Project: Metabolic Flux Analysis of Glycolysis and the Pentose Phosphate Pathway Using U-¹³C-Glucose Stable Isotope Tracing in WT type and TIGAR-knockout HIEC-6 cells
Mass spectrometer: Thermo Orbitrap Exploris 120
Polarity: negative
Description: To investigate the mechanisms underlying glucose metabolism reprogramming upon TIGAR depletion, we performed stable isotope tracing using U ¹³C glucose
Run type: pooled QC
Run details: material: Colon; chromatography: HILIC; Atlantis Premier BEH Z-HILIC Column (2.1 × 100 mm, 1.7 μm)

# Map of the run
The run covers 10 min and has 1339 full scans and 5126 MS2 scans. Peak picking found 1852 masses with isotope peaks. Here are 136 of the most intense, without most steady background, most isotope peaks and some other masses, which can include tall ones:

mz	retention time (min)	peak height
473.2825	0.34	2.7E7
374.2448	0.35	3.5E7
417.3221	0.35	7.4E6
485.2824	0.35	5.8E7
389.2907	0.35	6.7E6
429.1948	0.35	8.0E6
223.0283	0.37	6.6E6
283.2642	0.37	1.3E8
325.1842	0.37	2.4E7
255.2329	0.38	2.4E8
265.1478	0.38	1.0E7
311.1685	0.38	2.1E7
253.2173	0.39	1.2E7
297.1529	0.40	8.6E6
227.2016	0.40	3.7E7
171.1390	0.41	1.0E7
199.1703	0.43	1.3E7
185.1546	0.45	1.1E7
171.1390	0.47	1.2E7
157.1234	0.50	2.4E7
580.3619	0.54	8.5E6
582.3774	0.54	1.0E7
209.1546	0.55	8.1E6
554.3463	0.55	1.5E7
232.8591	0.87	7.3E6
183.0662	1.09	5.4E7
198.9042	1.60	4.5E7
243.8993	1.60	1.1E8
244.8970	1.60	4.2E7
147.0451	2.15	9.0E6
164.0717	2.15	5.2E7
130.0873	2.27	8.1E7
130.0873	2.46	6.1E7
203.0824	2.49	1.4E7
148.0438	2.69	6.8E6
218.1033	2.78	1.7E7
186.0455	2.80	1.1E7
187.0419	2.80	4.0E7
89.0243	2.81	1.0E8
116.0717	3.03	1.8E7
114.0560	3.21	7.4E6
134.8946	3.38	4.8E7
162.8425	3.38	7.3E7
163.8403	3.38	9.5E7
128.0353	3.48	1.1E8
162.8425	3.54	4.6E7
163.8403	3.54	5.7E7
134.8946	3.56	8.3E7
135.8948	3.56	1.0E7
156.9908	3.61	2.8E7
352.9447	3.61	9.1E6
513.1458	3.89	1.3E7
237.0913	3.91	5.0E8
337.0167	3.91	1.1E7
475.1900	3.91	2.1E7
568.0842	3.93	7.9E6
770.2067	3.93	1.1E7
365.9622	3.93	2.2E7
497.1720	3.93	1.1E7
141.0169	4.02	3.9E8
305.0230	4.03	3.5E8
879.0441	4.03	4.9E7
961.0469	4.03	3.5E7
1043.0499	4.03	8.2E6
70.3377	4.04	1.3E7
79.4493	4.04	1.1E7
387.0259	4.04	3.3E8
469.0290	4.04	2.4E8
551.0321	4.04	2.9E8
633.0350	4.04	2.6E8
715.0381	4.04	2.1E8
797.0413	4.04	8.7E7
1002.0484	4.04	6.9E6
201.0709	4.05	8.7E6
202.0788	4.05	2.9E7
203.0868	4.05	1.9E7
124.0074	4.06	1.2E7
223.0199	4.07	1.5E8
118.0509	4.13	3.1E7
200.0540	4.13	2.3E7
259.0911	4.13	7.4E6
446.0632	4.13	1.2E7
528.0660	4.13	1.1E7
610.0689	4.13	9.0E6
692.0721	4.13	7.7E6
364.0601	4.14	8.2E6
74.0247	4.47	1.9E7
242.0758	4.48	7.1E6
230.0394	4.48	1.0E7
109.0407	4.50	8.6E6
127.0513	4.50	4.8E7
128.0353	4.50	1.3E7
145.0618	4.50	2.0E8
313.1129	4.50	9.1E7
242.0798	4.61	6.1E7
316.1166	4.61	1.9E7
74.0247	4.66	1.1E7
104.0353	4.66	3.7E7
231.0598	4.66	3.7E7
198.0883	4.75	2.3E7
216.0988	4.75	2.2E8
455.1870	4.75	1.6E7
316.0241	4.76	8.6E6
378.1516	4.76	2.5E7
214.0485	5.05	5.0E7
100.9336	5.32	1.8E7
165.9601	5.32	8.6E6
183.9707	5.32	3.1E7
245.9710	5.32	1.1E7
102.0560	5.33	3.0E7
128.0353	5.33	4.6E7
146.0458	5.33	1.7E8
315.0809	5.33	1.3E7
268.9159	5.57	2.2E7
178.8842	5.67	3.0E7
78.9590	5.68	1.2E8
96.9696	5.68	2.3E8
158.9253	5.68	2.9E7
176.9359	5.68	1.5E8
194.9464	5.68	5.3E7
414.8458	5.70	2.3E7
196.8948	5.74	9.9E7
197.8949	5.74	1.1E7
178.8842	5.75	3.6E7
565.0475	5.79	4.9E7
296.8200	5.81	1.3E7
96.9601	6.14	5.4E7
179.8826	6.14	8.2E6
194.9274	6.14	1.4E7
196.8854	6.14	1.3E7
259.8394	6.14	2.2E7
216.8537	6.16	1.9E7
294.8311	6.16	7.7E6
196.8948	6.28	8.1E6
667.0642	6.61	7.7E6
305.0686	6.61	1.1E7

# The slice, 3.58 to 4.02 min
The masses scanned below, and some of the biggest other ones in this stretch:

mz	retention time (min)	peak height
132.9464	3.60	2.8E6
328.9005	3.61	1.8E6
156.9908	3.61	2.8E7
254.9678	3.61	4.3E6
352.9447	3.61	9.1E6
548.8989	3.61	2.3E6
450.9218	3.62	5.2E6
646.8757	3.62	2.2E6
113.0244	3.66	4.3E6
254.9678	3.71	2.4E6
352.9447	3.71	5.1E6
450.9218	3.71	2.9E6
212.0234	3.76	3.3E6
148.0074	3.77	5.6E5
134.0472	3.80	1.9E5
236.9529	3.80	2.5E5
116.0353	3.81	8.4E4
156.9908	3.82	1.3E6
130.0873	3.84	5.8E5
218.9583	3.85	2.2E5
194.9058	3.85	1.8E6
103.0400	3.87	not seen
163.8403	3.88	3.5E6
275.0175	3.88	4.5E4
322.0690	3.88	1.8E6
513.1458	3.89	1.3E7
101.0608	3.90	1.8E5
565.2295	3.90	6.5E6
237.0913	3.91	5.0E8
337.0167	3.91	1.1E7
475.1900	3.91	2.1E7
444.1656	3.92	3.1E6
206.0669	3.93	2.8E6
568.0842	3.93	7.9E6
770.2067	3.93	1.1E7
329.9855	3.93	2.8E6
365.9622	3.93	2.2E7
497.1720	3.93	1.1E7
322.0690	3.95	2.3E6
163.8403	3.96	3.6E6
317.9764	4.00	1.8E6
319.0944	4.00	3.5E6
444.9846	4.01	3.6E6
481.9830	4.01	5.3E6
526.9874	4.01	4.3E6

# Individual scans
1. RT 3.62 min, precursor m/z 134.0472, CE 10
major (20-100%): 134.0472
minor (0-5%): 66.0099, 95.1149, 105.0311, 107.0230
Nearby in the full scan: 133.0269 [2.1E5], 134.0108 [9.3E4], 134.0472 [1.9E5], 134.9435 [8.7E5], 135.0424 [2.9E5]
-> Composition C5H4N5-; not identified further. This scan alone may not settle the call. (p = 0.94) The spectrum may be mixed.

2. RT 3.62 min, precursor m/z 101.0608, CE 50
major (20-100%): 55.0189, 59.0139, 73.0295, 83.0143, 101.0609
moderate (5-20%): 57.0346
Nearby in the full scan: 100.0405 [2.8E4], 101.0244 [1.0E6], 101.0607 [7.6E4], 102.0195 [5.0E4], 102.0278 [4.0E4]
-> Mass differences fit C2H4 to 73.0295, C2H6O to 55.0189. [M-H]- of C5H10O2; best candidate, uncertain: Ethyl propionate, CCOC(=O)CC. (p = 0.64) The spectrum may be mixed.
Candidates for C5H10O2 [M-H]-, with the chance of each: Ethyl propionate, CCOC(=O)CC: 64%; 2-methylbutanoate, CCC(C)C(=O)O: 4%; none of these: 32%

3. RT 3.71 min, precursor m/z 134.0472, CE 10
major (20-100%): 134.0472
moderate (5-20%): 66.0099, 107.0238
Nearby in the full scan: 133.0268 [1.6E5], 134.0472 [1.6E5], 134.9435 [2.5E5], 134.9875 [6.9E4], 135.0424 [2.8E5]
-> Composition C5H4N5-; not identified further. (p = 1.00)

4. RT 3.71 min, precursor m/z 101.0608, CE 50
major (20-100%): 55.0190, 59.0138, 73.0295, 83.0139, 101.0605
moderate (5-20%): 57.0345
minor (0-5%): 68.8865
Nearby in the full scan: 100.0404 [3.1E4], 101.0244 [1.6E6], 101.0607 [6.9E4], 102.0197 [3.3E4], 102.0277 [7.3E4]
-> Mass differences fit C2H4 to 73.0295, C3H6 to 59.0138, C2H6O to 55.0190. [M-H]- of C5H10O2; best candidate, uncertain: Ethyl propionate, CCOC(=O)CC. (p = 0.64) The spectrum may be mixed.
Candidates for C5H10O2 [M-H]-, with the chance of each: Ethyl propionate, CCOC(=O)CC: 64%; 2-methylbutanoate, CCC(C)C(=O)O: 4%; none of these: 32%

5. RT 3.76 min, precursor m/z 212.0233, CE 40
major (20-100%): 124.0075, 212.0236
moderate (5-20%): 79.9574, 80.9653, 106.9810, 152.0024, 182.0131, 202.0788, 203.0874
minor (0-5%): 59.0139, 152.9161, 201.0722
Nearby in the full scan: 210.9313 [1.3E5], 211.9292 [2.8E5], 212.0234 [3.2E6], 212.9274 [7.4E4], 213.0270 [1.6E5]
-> Composition C5H10NO6S-; not identified further. (p = 1.00) Likely class: Organic sulfonic acids and derivatives.

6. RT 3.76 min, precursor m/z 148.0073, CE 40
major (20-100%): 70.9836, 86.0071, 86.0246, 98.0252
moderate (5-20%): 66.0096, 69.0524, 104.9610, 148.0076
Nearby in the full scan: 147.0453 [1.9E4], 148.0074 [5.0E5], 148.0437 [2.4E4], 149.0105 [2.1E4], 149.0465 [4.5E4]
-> Ion C4H6NO3S-, likely [M-H]- of C4H7NO3S; structure open. (p = 0.85). Likely class: Carboxylic acids and derivatives.
Candidates for C4H7NO3S [M-H]-, with the chance of each: 1-oxo-1,3-thiazolidine-4-carboxylic acid, O=C(O)C1CS(=O)CN1: 48%; 1-oxo-1,2-thiazolidine-3-carboxylic acid, O=C(O)C1CCS(=O)N1: 7%; none of these: 45%

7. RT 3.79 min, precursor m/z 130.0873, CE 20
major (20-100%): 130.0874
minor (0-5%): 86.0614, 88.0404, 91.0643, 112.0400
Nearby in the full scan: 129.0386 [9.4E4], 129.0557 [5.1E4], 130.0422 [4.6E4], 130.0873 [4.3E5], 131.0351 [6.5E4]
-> Composition C6H12NO2-; not identified further. (p = 0.97)

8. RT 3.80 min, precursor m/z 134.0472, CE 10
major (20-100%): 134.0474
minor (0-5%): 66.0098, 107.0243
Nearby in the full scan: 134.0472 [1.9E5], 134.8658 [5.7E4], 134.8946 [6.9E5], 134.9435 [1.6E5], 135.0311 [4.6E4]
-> Composition C5H4N5-; not identified further. (p = 1.00)

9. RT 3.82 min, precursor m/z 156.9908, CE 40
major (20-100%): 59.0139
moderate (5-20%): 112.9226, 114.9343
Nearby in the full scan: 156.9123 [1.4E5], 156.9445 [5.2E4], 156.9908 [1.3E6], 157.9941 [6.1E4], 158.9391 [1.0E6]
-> Mass differences fit H3PO4 to 59.0139. Fragments with one fitting formula: 59.0139 C2H3O2-. Formula: undetermined. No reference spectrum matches.

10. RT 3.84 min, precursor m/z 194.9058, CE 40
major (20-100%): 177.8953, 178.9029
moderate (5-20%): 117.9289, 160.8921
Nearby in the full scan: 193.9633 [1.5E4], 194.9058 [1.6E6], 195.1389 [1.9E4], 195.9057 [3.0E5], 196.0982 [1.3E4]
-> Reads as inorganic or metal-containing ion. (p = 0.80)

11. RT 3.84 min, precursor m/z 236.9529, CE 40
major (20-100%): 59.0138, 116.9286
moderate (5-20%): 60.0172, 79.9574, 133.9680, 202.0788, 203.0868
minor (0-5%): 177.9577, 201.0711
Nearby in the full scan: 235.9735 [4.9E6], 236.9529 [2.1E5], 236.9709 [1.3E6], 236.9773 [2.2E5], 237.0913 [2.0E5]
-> Candidate ion formulas, none certain: C6H5O6S2- 0.55. If right, neutral C6H6O6S2, [M-H]-. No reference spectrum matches. The spectrum may be mixed.

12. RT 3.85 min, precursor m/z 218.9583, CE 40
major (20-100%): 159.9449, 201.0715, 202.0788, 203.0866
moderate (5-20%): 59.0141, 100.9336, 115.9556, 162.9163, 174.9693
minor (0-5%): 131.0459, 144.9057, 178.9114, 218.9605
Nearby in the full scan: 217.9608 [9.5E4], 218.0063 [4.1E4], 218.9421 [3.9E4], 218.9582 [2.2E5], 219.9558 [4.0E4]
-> Mass differences fit CO2 to 174.9693. Formula: undetermined. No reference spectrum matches.

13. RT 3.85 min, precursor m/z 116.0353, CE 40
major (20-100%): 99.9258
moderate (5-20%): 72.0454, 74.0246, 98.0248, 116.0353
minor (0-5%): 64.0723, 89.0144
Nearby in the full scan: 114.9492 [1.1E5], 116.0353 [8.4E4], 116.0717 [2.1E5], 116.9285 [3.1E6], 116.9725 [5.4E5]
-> Composition C4H6NO3-; not identified further. The spectrum may be mixed.

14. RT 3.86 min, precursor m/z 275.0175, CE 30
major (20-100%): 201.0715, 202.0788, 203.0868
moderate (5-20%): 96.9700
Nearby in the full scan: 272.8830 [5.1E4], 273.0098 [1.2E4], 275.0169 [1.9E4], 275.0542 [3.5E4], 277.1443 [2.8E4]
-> Composition C6H12O10P-; not identified further. Some main peaks are unassigned, so the spectrum may be mixed. The spectrum may be mixed.

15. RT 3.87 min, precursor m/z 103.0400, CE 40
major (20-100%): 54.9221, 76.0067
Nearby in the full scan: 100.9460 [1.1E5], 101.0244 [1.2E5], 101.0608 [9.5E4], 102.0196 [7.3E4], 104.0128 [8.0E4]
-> Composition C4H7O3-; not identified further. Another ion of the same compound would help confirm this.

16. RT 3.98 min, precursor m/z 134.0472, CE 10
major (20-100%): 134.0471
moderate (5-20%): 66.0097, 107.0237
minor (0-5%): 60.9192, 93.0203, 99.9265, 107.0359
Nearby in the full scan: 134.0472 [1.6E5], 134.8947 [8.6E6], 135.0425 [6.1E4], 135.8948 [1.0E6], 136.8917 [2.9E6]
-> Composition C5H4N5-; not identified further. (p = 1.00)

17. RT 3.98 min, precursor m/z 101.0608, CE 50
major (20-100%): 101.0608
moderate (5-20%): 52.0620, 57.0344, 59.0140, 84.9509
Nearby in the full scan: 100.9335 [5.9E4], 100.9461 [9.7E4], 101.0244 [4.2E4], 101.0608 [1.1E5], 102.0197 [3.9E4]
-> Mass differences fit C3H6 to 59.0140. Ion C5H9O2-, likely [M-H]- of C5H10O2; structure open. The spectrum may be mixed.

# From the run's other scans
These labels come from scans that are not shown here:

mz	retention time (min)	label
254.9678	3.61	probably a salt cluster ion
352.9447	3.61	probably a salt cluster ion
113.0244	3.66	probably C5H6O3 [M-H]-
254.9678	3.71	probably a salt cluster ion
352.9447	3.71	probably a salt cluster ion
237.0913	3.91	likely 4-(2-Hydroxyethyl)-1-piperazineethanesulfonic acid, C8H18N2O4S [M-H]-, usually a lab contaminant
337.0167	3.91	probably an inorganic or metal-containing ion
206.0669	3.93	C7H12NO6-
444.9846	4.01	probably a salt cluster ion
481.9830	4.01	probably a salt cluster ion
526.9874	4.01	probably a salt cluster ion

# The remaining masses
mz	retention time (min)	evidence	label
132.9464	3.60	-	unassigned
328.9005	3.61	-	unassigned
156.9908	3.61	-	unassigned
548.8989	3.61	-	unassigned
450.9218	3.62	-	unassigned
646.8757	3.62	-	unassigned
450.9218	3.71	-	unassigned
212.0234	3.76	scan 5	C5H10NO6S-
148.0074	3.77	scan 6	probably C4H7NO3S [M-H]-
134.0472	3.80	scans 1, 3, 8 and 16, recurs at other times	probably C5H4N5- (the spectrum may be mixed) (perhaps background, or a peak's tail)
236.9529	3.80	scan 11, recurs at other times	unassigned (perhaps background, or a peak's tail)
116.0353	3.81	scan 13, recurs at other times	probably C4H6NO3- (the spectrum may be mixed) (perhaps background, or a peak's tail)
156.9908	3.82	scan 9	unassigned
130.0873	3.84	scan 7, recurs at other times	C6H12NO2- (perhaps background, or a peak's tail)
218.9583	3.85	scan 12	unassigned
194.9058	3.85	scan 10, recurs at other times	probably an inorganic or metal-containing ion (perhaps background, or a peak's tail)
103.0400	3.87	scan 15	probably C4H7O3- (not in the survey scan, so doubtful)
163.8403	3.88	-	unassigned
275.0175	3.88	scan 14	probably C6H12O10P- (the spectrum may be mixed)
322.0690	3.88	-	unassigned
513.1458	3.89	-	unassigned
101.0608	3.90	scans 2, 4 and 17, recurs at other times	tentatively Ethyl propionate, C5H10O2 [M-H]- (the spectrum may be mixed) (perhaps background, or a peak's tail)
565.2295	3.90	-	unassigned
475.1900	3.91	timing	probably [2M-H]- of the molecule that gives 237.0913 (C8H18N2O4S), usually a lab contaminant
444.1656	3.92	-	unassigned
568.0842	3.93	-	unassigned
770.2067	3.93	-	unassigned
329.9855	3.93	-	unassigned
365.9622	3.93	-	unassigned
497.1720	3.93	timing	probably [2M+Na-2H]- of the molecule that gives 237.0913 (C8H18N2O4S), usually a lab contaminant
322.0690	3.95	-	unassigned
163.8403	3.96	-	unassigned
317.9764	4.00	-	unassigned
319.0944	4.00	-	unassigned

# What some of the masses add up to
- At 3.91 min, 3 masses probably come from one molecule, likely 4-(2-Hydroxyethyl)-1-piperazineethanesulfonic acid (C8H18N2O4S), usually a lab contaminant: 237.0913 [M-H]-, 475.1900 [2M-H]- and 497.1720 [2M+Na-2H]-.